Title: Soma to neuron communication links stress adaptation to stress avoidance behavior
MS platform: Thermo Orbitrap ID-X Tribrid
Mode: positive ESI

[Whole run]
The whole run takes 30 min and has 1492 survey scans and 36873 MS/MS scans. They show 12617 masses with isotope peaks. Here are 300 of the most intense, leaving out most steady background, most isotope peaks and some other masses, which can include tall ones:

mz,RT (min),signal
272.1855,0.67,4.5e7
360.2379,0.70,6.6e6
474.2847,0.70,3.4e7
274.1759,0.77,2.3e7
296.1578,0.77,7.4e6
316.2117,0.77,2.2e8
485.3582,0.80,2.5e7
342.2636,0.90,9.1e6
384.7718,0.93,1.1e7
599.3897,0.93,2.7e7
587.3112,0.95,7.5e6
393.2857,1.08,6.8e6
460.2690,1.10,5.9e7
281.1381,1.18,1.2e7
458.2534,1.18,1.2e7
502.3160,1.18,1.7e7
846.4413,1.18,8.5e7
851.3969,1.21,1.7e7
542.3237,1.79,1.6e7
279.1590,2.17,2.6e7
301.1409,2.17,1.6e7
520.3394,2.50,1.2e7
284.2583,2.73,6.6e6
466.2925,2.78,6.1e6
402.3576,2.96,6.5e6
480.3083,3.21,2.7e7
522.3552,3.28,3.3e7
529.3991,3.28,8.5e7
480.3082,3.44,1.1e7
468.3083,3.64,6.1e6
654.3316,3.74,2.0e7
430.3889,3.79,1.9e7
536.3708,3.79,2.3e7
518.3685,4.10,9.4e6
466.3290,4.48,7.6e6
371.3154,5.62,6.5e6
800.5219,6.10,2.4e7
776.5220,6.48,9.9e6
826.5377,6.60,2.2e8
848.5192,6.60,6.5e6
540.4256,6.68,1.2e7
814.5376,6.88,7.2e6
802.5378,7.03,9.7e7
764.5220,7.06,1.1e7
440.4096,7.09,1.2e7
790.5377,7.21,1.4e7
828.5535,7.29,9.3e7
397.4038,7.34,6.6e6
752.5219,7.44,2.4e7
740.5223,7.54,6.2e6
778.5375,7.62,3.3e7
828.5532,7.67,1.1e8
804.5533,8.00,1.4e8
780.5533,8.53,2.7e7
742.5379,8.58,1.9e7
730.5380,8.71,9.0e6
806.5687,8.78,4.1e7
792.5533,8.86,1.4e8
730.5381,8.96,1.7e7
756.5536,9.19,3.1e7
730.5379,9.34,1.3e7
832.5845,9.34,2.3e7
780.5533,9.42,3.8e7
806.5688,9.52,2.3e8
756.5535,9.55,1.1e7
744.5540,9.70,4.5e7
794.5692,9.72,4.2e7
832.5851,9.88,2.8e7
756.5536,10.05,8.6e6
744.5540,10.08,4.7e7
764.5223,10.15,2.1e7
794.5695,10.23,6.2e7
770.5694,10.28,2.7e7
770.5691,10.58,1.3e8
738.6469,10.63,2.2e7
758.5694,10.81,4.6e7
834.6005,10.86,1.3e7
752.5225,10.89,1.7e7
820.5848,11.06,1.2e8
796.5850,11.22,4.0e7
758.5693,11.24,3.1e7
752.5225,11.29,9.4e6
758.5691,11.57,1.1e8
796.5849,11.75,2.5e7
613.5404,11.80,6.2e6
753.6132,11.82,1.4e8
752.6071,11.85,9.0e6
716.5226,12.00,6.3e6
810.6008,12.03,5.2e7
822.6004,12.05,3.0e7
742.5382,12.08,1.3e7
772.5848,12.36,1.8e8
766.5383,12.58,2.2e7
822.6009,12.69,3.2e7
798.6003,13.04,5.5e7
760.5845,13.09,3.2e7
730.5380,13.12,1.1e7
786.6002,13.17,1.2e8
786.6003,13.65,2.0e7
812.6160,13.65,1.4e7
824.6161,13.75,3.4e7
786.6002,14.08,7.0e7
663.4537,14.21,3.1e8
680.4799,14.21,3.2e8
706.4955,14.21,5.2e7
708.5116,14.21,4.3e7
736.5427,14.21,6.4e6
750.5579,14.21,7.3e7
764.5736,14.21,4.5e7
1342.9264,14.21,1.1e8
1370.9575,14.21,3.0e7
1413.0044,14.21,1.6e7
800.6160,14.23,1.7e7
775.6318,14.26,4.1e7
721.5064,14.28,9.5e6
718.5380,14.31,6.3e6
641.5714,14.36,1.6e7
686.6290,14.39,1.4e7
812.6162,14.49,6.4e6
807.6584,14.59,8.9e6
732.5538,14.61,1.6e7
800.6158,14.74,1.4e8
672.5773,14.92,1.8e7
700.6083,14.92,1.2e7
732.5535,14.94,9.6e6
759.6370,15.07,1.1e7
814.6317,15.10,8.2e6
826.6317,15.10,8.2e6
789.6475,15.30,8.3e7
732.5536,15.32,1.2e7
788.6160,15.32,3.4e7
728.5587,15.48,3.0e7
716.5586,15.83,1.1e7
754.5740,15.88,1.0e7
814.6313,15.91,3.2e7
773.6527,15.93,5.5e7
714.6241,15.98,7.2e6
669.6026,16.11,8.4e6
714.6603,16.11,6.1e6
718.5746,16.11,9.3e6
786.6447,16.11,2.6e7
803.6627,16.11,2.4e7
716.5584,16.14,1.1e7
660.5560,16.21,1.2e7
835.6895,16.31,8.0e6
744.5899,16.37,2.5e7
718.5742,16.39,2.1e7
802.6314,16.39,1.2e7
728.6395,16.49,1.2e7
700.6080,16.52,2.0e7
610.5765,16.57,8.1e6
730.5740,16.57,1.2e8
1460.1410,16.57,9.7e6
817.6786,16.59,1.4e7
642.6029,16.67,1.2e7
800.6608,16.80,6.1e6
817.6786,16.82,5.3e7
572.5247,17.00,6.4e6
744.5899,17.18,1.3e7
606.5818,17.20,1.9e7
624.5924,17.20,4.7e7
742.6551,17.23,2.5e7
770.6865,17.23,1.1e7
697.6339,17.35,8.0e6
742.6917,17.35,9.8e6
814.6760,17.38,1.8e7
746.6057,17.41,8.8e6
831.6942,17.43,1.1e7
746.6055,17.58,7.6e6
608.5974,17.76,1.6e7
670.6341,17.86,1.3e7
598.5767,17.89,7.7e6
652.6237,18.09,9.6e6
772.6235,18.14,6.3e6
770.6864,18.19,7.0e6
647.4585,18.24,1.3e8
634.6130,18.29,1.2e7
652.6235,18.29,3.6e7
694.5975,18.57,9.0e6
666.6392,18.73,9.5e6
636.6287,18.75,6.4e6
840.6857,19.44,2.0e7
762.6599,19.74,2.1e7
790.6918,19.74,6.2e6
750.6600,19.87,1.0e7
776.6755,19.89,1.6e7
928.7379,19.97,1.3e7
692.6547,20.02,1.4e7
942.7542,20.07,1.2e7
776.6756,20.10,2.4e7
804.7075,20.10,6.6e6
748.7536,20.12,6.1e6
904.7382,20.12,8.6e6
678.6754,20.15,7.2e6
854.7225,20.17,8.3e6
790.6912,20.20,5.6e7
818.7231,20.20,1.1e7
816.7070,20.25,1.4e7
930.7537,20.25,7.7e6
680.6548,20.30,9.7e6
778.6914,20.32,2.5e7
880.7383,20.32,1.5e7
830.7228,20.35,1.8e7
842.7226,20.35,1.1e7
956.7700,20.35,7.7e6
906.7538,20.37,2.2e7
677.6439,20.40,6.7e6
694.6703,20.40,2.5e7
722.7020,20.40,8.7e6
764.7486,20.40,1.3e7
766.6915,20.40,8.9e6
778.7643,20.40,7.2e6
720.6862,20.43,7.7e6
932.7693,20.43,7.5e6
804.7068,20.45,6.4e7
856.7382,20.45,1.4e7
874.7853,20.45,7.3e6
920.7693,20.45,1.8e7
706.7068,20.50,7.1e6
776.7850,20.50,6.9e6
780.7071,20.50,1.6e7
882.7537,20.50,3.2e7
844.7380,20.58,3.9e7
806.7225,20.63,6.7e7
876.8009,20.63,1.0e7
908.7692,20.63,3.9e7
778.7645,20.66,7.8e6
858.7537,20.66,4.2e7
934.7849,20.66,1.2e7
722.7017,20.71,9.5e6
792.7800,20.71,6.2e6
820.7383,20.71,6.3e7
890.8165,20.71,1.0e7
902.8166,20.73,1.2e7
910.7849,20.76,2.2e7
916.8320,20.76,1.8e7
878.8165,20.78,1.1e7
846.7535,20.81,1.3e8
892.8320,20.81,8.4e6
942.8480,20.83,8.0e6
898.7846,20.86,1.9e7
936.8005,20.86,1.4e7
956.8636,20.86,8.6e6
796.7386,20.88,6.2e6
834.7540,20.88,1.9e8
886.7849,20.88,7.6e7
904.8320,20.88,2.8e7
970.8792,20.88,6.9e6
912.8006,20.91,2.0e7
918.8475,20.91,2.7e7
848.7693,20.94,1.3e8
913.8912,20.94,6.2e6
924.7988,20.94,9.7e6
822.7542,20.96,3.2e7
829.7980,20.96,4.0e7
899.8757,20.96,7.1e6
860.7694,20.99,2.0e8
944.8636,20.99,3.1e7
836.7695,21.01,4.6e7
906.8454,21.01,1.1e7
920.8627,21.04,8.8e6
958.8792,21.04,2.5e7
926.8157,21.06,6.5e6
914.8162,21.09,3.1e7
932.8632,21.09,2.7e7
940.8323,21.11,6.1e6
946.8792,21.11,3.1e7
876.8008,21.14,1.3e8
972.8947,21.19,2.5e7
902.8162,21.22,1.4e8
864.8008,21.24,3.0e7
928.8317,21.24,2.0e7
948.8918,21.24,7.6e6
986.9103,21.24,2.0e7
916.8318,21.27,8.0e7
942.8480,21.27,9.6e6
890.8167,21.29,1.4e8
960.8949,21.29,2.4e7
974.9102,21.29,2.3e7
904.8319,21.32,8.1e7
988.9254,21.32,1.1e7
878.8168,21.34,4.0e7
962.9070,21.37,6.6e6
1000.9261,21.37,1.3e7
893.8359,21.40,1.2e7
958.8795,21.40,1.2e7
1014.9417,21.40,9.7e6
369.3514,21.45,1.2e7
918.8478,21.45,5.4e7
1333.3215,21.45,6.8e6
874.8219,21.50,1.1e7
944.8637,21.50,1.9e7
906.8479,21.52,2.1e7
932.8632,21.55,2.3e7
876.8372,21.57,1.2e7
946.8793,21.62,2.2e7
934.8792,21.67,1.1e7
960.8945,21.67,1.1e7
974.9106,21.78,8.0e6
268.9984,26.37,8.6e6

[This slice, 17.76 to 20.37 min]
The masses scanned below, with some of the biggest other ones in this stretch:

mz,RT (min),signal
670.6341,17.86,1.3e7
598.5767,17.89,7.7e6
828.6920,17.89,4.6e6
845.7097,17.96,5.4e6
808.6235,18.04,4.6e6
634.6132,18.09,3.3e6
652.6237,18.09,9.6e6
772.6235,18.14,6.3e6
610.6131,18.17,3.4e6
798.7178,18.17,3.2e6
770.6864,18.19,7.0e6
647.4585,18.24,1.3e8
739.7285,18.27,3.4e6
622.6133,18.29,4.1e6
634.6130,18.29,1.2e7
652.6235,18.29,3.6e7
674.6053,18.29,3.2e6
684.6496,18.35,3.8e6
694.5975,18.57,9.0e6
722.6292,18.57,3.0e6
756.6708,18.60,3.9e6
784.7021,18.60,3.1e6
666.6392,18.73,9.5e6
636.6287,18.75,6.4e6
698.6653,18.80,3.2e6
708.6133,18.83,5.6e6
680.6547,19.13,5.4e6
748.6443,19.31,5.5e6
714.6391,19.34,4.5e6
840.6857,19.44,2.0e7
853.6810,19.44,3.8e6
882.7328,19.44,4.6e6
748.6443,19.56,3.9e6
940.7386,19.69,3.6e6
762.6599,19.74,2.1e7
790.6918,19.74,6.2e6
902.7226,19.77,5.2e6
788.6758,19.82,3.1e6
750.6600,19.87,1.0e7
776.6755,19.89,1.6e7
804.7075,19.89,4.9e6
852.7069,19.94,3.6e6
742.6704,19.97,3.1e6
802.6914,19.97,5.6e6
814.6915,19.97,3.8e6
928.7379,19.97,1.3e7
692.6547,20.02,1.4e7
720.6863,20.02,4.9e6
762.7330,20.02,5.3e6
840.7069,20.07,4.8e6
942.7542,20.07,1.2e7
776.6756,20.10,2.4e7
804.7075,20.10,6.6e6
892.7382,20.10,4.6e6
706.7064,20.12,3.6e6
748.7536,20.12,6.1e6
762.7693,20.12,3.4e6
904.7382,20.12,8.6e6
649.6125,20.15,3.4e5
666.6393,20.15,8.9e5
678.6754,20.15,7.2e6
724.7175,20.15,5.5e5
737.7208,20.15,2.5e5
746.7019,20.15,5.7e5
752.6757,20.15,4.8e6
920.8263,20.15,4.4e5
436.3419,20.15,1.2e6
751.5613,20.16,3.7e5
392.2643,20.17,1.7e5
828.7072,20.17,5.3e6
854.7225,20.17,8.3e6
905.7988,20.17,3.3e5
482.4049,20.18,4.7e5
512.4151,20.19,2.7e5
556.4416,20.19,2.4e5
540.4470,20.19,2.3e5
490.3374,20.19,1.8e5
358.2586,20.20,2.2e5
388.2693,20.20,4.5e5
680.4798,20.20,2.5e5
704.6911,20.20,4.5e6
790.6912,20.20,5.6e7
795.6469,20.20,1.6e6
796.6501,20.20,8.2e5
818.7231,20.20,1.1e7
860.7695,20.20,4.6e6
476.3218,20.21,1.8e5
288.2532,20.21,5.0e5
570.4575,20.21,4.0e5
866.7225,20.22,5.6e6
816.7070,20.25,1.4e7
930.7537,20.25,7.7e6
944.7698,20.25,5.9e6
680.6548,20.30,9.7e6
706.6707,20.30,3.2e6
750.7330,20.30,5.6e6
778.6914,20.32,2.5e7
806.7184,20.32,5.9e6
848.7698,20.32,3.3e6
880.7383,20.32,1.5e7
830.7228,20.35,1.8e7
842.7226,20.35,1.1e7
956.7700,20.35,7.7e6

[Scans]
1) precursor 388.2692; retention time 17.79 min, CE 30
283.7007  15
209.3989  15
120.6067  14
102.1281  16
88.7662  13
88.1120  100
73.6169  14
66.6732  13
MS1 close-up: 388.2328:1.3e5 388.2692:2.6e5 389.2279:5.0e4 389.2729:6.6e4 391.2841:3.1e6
Ion formula probably C20H38NO6+.
Structure candidates for C20H34O6 [M+NH4]+, most likely first: 0.14 TXB2, CCCCCC(O)C=CC1OC(O)CC(O)C1CC=CCCCC(=O)O | 0.86 something else
Assigned peaks: 88.1120 C5H14N+ | 102.1281 C6H16N+

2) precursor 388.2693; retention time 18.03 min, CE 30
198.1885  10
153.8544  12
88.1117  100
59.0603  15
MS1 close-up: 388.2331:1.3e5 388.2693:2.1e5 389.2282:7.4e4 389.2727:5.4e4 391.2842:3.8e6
Ion formula probably C20H38NO6+. The spectrum may be mixed.
Structure candidates for C20H34O6 [M+NH4]+, most likely first: 0.25 TXB2, CCCCCC(O)C=CC1OC(O)CC(O)C1CC=CCCCC(=O)O | 0.75 something else
Assigned peaks: 88.1117 C5H14N+

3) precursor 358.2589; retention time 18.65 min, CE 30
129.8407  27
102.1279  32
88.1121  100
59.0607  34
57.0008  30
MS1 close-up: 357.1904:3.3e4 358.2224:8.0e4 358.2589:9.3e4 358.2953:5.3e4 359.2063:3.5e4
Ion formula probably C19H36NO5+. This scan alone may not settle the call. The spectrum may be mixed.
Assigned peaks: 88.1121 C5H14N+ | 102.1279 C6H16N+

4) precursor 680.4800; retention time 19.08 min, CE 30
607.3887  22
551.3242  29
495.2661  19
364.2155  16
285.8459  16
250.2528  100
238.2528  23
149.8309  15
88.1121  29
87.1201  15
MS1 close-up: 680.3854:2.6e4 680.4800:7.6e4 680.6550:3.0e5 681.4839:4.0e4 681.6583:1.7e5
Ion formula C42H67NO4P+; adduct and structure open. This ion alone may not settle the call.
Assigned peaks: 238.2528 C16H32N+ | 250.2528 C17H32N+ | 364.2155 C21H33O3P+• | 495.2661 C30H40O4P+ loss of C12H27N | 607.3887 C38H56O4P+ loss of C4H11N

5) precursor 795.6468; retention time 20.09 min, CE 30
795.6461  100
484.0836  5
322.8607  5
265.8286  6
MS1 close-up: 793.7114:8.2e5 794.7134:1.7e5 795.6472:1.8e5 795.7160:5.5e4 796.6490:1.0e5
Ion formula C49H88NaO6+; adduct and structure open. This scan alone may not settle the call.

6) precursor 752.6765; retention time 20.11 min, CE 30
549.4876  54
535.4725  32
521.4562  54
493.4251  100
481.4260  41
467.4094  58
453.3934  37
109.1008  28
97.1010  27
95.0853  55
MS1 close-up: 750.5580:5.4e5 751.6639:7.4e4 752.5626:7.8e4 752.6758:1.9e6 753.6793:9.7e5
Ion formula C46H90NO6+; adduct and structure open.
Assigned peaks: 95.0853 C7H11+ | 97.1010 C7H13+ | 109.1008 C8H13+ | 453.3934 C28H53O4+ | 467.4094 C29H55O4+ | 493.4251 C31H57O4+ | 521.4562 C33H61O4+ | 535.4725 C34H63O4+ | 549.4876 C35H65O4+

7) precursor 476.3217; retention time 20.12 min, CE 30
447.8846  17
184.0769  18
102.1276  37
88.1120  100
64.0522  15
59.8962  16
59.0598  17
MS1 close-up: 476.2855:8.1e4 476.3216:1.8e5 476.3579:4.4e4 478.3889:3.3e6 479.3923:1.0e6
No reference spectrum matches. Tentative formulas, best first: C24H46NO8+ 0.17. Low-mass fragments fit 102.1276 C6H16N+, 88.1120 C5H14N+.

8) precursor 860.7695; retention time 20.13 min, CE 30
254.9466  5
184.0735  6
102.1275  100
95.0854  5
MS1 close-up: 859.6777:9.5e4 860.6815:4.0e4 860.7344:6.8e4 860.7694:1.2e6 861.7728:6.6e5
Ion formula C54H102NO6+; adduct and structure open. Likely class: Glycerolipids.
Assigned peaks: 95.0854 C7H11+

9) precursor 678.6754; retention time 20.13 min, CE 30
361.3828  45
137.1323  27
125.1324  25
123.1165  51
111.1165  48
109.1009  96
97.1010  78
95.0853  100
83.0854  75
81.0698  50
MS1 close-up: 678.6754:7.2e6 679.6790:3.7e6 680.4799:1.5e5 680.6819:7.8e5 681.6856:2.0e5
Ion formula C44H88NO3+; adduct and structure open.
Assigned peaks: 81.0698 C6H9+ | 83.0854 C6H11+ | 95.0853 C7H11+ | 97.1010 C7H13+ | 109.1009 C8H13+ | 111.1165 C8H15+ | 123.1165 C9H15+ | 125.1324 C9H17+ | 137.1323 C10H17+ | 361.3828 C26H49+

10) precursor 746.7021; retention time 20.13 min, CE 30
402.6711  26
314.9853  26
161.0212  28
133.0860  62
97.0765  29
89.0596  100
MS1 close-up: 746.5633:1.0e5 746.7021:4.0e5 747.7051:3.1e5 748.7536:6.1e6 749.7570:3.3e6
Ion formula probably C46H93NNaO4+. This ion alone may not settle the call.

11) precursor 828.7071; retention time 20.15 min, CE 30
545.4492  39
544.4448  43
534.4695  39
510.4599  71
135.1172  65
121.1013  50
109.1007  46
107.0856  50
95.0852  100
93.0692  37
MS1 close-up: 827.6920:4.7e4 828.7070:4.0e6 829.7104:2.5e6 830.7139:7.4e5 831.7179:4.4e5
Ion formula probably C52H94NO6+.
Assigned peaks: 93.0692 C7H9+ | 95.0852 C7H11+ | 107.0856 C8H11+ | 109.1007 C8H13+ | 121.1013 C9H13+ | 135.1172 C10H15+

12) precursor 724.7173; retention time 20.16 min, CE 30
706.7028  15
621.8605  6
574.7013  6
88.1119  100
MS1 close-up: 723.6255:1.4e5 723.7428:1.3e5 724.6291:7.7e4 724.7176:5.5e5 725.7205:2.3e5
Ion formula C46H94NO4+; adduct and structure open.

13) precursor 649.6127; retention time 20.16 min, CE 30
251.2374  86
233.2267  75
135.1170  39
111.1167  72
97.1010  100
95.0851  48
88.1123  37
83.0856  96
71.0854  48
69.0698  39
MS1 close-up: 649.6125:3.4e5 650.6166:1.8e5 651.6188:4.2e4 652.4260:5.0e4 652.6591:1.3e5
Ion formula probably C42H81O4+.
Assigned peaks: 69.0698 C5H9+ | 71.0854 C5H11+ | 83.0856 C6H11+ | 95.0851 C7H11+ | 97.1010 C7H13+ | 111.1167 C8H15+ | 135.1170 C10H15+ | 233.2267 C17H29+ | 251.2374 C17H31O+

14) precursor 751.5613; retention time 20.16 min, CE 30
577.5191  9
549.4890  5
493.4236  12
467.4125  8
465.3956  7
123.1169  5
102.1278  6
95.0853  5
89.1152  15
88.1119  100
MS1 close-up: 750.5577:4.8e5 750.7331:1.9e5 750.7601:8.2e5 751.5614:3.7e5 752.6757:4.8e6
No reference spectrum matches. No formula scored well. Low-mass fragments fit 102.1278 C6H16N+, 95.0853 C7H11+, 88.1119 C5H14N+.

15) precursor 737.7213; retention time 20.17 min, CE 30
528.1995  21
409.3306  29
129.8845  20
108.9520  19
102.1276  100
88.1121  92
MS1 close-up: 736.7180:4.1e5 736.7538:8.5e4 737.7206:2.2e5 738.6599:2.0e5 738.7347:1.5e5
Ion formula probably C47H94NO4+. The selected precursor is its M+1 isotope peak.

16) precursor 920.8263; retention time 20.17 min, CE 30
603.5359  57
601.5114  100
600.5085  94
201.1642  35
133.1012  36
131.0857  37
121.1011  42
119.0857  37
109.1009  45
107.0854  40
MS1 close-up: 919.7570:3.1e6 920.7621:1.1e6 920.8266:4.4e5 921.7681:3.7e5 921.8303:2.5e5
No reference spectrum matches. No formula scored well. Low-mass fragments fit 133.1012 C10H13+, 131.0857 C10H11+, 121.1011 C9H13+, 119.0857 C9H11+, 109.1009 C8H13+, 107.0854 C8H11+. The spectrum may be mixed.

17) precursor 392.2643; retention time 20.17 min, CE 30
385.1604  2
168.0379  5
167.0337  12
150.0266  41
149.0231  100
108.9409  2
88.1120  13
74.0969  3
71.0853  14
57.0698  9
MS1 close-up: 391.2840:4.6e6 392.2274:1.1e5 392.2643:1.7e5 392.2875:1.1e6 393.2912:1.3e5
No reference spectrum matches. No formula scored well. Low-mass fragments fit 88.1120 C5H14N+, 71.0853 C5H11+, 57.0698 C4H9+. The spectrum may be mixed.

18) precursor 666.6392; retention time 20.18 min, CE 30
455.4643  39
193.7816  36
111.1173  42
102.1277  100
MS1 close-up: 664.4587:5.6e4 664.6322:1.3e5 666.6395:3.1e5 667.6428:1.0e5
Ion formula C42H84NO4+; adduct and structure open.
Assigned peaks: 102.1277 C6H16N+ | 111.1173 C8H15+

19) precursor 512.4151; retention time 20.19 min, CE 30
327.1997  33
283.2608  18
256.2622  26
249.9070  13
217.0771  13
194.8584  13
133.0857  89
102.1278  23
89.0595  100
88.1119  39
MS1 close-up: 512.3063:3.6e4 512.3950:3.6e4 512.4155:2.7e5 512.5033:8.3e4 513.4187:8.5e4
Ion formula probably C26H58NO8+.
Assigned peaks: 89.0595 C4H9O2+ | 133.0857 C6H13O3+ | 256.2622 C16H34NO+

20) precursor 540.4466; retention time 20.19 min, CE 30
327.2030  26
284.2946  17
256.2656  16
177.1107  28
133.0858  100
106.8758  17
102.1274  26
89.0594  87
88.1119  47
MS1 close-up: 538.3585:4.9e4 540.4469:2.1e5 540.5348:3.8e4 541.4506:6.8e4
Ion formula probably C28H62NO8+.
Assigned peaks: 284.2946 C18H38NO+

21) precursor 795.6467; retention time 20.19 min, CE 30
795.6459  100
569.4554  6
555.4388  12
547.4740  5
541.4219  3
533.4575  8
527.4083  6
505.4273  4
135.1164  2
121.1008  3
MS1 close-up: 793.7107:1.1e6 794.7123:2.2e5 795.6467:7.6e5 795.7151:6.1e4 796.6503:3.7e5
C49H88NaO6+; most likely C49H88O6 as [M+Na]+. No structure assigned.
Assigned peaks: 121.1008 C9H13+ | 135.1164 C10H15+ | 527.4083 C34H55O4+ | 541.4219 C33H58NaO4+ | 569.4554 C37H61O4+ | 795.6459 precursor

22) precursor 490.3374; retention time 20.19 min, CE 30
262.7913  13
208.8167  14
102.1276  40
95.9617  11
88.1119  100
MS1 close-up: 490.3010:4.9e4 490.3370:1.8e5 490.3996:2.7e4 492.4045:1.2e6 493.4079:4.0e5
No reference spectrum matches. Tentative formulas, best first: C25H48NO8+ 0.32. Low-mass fragments fit 102.1276 C6H16N+, 88.1119 C5H14N+.

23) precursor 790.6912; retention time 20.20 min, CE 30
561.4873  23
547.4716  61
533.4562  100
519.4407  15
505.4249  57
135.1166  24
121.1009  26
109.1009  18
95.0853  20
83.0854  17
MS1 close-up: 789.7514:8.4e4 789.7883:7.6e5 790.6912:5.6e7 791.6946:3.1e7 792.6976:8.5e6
Comes out with scan 21, and the two masses fit one molecule, C49H88O6, as [M+Na]+ there and [M+NH4]+ here. [M+NH4]+ of TG 46:3, C49H88O6 (rule-based lipid annotation).
Assigned peaks: 83.0854 C6H11+ | 95.0853 C7H11+ | 109.1009 C8H13+ | 121.1009 C9H13+ | 135.1166 C10H15+ | 505.4249 C32H57O4+ | 519.4407 C33H59O4+ | 533.4562 C34H61O4+ | 547.4716 C35H63O4+ | 561.4873 C36H65O4+

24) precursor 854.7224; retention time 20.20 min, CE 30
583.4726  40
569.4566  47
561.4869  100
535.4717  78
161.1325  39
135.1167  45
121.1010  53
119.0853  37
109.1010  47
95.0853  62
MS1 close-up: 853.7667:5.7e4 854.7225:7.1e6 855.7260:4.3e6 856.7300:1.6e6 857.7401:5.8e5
triacylglycerol; TG 51:6; C54H92O6; [M+NH4]+.
Assigned peaks: 95.0853 C7H11+ | 109.1010 C8H13+ | 119.0853 C9H11+ | 121.1010 C9H13+ | 135.1167 C10H15+ | 161.1325 C12H17+ | 535.4717 C34H63O4+ | 561.4869 C36H65O4+ | 569.4566 C37H61O4+ | 583.4726 C38H63O4+

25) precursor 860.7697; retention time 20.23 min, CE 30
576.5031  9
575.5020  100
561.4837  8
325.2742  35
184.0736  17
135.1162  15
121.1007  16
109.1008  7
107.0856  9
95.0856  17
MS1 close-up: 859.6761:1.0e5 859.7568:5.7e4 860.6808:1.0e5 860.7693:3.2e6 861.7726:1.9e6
Level 3: TG 51:3 | C54H98O6 | [M+NH4]+.
Assigned peaks: 95.0856 C7H11+ | 107.0856 C8H11+ | 109.1008 C8H13+ | 121.1007 C9H13+ | 135.1162 C10H15+ | 575.5020 C37H67O4+

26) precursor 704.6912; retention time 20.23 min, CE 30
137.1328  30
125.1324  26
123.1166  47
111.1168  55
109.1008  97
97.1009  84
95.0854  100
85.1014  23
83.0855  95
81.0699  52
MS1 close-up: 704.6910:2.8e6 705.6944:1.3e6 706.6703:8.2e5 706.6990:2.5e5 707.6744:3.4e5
Ion formula C46H90NO3+; adduct and structure open.
Assigned peaks: 81.0699 C6H9+ | 83.0855 C6H11+ | 85.1014 C6H13+ | 95.0854 C7H11+ | 97.1009 C7H13+ | 109.1008 C8H13+ | 111.1168 C8H15+ | 123.1166 C9H15+ | 125.1324 C9H17+ | 137.1328 C10H17+

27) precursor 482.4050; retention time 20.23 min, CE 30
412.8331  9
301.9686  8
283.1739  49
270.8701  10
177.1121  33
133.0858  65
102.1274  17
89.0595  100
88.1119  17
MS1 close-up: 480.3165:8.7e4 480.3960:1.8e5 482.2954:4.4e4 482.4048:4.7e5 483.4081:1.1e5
C25H56NO7+; most likely C25H52O7 as [M+NH4]+. No structure assigned.
Structure candidates for C25H52O7 [M+NH4]+, most likely first: 0.28 CCCCCCCCCCCCCOCCOCCOCCOCCOCCOCCO | 0.06 CCCCCCCCCCCC(C)OCCOCCOCCOCCOCCOCCO (in silico) | 0.66 something else
Assigned peaks: 283.1739 C12H27O7+ loss of C13H29N

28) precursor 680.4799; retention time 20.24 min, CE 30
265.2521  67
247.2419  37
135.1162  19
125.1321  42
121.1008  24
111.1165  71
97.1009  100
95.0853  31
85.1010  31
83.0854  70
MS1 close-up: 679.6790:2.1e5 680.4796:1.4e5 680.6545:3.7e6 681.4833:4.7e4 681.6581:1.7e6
Ion formula C42H67NO4P+; adduct and structure open. This ion alone may not settle the call.
Assigned peaks: 83.0854 C6H11+ | 85.1010 C6H13+ | 95.0853 C7H11+ | 97.1009 C7H13+ | 111.1165 C8H15+ | 121.1008 C9H13+ | 125.1321 C9H17+ | 135.1162 C10H15+ | 247.2419 C18H31+ | 265.2521 C18H33O+

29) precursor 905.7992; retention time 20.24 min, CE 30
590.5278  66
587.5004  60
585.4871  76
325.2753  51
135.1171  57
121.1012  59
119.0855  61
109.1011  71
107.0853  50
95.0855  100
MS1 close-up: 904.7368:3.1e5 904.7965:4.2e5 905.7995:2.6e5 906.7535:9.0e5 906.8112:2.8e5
Ion formula C56H106NO7+; adduct and structure open. The selected precursor is its M+1 isotope peak.

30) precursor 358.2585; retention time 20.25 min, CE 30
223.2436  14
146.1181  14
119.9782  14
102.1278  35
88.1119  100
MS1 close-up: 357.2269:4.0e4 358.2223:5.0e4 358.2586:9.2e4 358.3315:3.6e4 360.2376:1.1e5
Ion formula C19H36NO5+; adduct and structure open.
Assigned peaks: 88.1119 C5H14N+ | 102.1278 C6H16N+ | 146.1181 C7H16NO2+

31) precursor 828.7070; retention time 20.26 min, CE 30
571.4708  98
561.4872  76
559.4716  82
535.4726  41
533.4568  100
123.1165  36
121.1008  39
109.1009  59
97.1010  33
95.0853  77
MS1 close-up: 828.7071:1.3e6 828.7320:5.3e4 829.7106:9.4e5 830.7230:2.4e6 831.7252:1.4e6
C52H94NO6+; most likely C52H90O6 as [M+NH4]+. No structure assigned.
Assigned peaks: 95.0853 C7H11+ | 97.1010 C7H13+ | 109.1009 C8H13+ | 121.1008 C9H13+ | 123.1165 C9H15+ | 533.4568 C34H61O4+ | 535.4726 C34H63O4+ | 559.4716 C36H63O4+ | 561.4872 C36H65O4+ | 571.4708 C37H63O4+

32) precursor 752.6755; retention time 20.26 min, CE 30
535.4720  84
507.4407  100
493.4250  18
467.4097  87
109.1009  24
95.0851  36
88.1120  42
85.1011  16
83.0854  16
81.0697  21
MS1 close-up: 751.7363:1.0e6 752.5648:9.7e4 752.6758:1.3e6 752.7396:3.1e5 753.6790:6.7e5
Ion formula C46H90NO6+; adduct and structure open.
Assigned peaks: 81.0697 C6H9+ | 83.0854 C6H11+ | 85.1011 C6H13+ | 95.0851 C7H11+ | 109.1009 C8H13+ | 467.4097 C29H55O4+ | 493.4250 C31H57O4+ | 507.4407 C32H59O4+ | 535.4720 C34H63O4+

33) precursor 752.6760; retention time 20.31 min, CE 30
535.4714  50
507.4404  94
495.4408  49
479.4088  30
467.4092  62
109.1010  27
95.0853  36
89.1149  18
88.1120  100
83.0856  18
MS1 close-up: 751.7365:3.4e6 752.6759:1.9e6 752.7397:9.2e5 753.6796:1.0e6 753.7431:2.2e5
Ion formula C46H90NO6+; adduct and structure open.
Assigned peaks: 83.0856 C6H11+ | 95.0853 C7H11+ | 109.1010 C8H13+ | 467.4092 C29H55O4+ | 479.4088 C30H55O4+ | 495.4408 C31H59O4+ | 507.4404 C32H59O4+ | 535.4714 C34H63O4+

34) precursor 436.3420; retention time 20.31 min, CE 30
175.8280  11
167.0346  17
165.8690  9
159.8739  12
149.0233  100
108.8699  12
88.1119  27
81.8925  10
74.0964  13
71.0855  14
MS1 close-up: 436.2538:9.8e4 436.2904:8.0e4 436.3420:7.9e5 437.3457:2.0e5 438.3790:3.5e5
Ion formula C26H46NO4+; adduct and structure open.
Assigned peaks: 71.0855 C5H11+ | 149.0233 C8H5O3+

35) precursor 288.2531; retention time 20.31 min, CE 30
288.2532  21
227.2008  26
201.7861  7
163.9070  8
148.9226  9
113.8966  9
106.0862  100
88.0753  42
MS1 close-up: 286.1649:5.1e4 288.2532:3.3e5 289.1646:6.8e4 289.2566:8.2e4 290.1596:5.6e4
[M+H]+ of C16H33NO3: Lauryl diethanolamide, CCCCCCCCCCCC(=O)N(CCO)CCO, or an isomer much like it. Likely class: Fatty Acyls.
Structure candidates for C16H33NO3 [M+H]+, most likely first: 0.16 Lauryl diethanolamide, CCCCCCCCCCCC(=O)N(CCO)CCO | 0.84 something else
Assigned peaks: 88.0753 C4H10NO+ | 106.0862 C4H12NO2+ loss of C12H22O | 227.2008 C14H27O2+ loss of C2H7NO | 288.2532 precursor

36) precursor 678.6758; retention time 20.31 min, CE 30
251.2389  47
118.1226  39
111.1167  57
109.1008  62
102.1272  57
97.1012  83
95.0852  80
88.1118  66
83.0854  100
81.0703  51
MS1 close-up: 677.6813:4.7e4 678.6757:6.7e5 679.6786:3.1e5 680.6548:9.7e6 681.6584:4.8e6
Ion formula probably C44H88NO3+.
Assigned peaks: 81.0703 C6H9+ | 83.0854 C6H11+ | 95.0852 C7H11+ | 97.1012 C7H13+ | 109.1008 C8H13+ | 111.1167 C8H15+

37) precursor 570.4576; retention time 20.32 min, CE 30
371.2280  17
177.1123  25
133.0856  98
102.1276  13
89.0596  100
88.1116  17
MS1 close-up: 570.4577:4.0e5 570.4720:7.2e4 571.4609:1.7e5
C29H64NO9+; most likely C29H60O9 as [M+NH4]+. No structure assigned.
Structure candidates for C29H60O9 [M+NH4]+, most likely first: 0.26 CCCCCCCCCCCC(C)OCCOCCOCCOCCOCCOCCOCCOCCO | 0.14 CCCCCCCCCCCCCOCCOCCOCCOCCOCCOCCOCCOCCO | 0.04 CCCCCCCCCCC(CC)OCCOCCOCCOCCOCCOCCOCCOCCO (in silico) | 0.03 CCCCCCC(CCCCCC)OCCOCCOCCOCCOCCOCCOCCOCCO (in silico) | 0.53 something else
Assigned peaks: 89.0596 C4H9O2+ | 133.0856 C6H13O3+ | 177.1123 C8H17O4+ | 371.2280 C16H35O9+ loss of C13H29N

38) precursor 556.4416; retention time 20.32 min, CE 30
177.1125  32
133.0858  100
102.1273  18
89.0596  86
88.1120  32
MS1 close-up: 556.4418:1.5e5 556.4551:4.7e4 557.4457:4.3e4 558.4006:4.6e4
Ion formula C28H62NO9+; adduct and structure open. Likely class: Organooxygen compounds.
Assigned peaks: 89.0596 C4H9O2+ | 133.0858 C6H13O3+ | 177.1125 C8H17O4+

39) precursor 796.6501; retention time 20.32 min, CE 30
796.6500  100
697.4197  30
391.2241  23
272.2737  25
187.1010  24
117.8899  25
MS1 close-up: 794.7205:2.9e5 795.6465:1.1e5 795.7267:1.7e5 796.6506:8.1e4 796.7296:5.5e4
Ion formula probably C49H88NaO6+. The selected precursor is its M+1 isotope peak.

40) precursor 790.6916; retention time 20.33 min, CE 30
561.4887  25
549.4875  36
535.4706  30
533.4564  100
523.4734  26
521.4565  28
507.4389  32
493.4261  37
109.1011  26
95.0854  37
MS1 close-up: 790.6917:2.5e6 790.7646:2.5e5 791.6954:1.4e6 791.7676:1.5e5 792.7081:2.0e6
Appears at about the same time as scan 21, and together they fit one molecule, C49H88O6, as [M+Na]+ there and [M+NH4]+ here. The ion is then C49H92NO6+.
Assigned peaks: 95.0854 C7H11+ | 109.1011 C8H13+ | 507.4389 C32H59O4+ | 521.4565 C33H61O4+ | 533.4564 C34H61O4+ | 535.4706 C34H63O4+ | 549.4875 C35H65O4+

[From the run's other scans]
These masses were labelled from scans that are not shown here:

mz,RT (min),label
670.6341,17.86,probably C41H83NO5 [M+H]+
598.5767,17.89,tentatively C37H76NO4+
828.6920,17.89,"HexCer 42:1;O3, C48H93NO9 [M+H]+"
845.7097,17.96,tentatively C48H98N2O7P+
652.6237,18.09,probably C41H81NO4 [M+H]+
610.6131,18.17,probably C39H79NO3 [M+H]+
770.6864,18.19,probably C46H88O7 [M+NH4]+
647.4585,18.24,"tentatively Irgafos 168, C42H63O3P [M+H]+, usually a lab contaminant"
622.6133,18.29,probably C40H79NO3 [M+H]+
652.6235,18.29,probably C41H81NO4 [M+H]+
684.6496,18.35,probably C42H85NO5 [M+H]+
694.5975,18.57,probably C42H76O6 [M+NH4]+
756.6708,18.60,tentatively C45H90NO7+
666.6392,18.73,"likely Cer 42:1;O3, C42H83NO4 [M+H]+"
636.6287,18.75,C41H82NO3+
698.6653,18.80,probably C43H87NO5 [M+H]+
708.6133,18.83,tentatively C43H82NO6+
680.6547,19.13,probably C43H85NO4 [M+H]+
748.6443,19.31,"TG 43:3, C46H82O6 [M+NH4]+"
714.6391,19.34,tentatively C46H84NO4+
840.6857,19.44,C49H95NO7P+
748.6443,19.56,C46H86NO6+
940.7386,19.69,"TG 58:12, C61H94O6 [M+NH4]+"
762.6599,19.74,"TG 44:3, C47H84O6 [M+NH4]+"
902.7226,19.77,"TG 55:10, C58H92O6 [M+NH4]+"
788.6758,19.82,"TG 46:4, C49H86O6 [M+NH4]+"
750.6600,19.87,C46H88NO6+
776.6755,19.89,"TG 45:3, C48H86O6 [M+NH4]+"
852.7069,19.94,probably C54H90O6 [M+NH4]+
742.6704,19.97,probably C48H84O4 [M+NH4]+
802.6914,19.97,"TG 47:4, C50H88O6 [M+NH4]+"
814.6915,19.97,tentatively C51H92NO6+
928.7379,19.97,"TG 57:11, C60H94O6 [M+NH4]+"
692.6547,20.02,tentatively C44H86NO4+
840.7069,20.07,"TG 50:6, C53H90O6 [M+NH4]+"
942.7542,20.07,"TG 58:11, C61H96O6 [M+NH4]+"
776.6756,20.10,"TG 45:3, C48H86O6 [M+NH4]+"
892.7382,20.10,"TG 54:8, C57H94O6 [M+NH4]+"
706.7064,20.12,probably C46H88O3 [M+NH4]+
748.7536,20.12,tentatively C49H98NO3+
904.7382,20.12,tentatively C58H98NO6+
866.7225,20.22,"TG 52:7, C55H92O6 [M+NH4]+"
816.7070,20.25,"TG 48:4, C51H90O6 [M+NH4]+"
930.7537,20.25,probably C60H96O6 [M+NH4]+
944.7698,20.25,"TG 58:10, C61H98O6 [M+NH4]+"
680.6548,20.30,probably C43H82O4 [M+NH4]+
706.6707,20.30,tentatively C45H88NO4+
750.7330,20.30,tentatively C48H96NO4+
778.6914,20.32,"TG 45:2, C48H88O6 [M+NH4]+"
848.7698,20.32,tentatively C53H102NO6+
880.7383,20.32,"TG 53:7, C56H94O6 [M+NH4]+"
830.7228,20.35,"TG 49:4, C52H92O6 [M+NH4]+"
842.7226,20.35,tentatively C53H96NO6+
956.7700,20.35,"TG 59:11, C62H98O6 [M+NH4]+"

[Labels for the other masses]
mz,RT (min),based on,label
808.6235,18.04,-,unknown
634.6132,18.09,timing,probably [M+H-H2O]+ of the molecule that gives 652.6237 (C41H81NO4)
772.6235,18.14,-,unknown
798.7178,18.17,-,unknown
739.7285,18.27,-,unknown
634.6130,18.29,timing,probably [M+H-H2O]+ of the molecule that gives 652.6235 (C41H81NO4)
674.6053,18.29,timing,probably [M+Na]+ of the molecule that gives 652.6235 (C41H81NO4)
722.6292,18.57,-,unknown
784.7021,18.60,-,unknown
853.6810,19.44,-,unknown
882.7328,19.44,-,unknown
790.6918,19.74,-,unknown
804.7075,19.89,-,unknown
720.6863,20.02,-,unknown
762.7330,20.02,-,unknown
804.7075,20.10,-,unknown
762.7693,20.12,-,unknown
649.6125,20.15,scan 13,tentatively C42H81O4+
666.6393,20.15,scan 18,C42H84NO4+
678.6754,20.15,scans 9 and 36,C44H88NO3+
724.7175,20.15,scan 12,C46H94NO4+
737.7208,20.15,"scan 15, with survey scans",probably an isotope peak of 736.7177
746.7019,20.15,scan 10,tentatively C46H93NNaO4+
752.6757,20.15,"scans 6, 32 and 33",C46H90NO6+
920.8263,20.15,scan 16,unknown
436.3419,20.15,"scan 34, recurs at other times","C26H46NO4+ (perhaps background, or a peak's tail)"
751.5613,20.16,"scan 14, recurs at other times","unknown (perhaps background, or a peak's tail)"
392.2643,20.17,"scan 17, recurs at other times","unknown (perhaps background, or a peak's tail)"
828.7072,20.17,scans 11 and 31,probably C52H90O6 [M+NH4]+
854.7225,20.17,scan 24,"TG 51:6, C54H92O6 [M+NH4]+"
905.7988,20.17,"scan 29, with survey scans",probably an isotope peak of 904.7957
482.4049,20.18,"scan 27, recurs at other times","probably C25H52O7 [M+NH4]+ (perhaps background, or a peak's tail)"
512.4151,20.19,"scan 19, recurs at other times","tentatively C26H58NO8+ (perhaps background, or a peak's tail)"
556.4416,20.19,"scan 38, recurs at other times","C28H62NO9+ (perhaps background, or a peak's tail)"
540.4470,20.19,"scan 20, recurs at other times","tentatively C28H62NO8+ (perhaps background, or a peak's tail)"
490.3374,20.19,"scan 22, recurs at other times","unknown (perhaps background, or a peak's tail)"
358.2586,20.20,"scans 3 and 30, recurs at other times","tentatively C19H36NO5+ (the spectrum may be mixed) (perhaps background, or a peak's tail)"
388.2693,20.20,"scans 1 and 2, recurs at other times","tentatively C20H38NO6+ (perhaps background, or a peak's tail)"
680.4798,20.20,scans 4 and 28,probably C42H67NO4P+
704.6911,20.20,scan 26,C46H90NO3+
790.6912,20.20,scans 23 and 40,"TG 46:3, C49H88O6 [M+NH4]+"
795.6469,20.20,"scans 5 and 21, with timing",probably [M+Na]+ of the molecule that gives 790.6912 (TG 46:3)
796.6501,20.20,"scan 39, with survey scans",probably an isotope peak of 795.6469
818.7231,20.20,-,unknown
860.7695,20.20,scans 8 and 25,"TG 51:3, C54H98O6 [M+NH4]+"
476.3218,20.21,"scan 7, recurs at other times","unknown (perhaps background, or a peak's tail)"
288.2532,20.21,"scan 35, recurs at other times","Lauryl diethanolamide or an isomer, C16H33NO3 [M+H]+, usually a lab contaminant (perhaps background, or a peak's tail)"
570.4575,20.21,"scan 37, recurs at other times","probably C29H60O9 [M+NH4]+ (perhaps background, or a peak's tail)"
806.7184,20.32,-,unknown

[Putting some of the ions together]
- At 18.09 min, 2 masses probably come from one molecule, C41H81NO4: 652.6237 [M+H]+ and 634.6132 [M+H-H2O]+.
- At 18.29 min, 3 masses probably come from one molecule, C41H81NO4: 652.6235 [M+H]+, 674.6053 [M+Na]+ and 634.6130 [M+H-H2O]+.
- At 20.20 min, 2 masses probably come from one molecule, TG 46:3 (C49H88O6): 790.6912 [M+NH4]+ and 795.6469 [M+Na]+.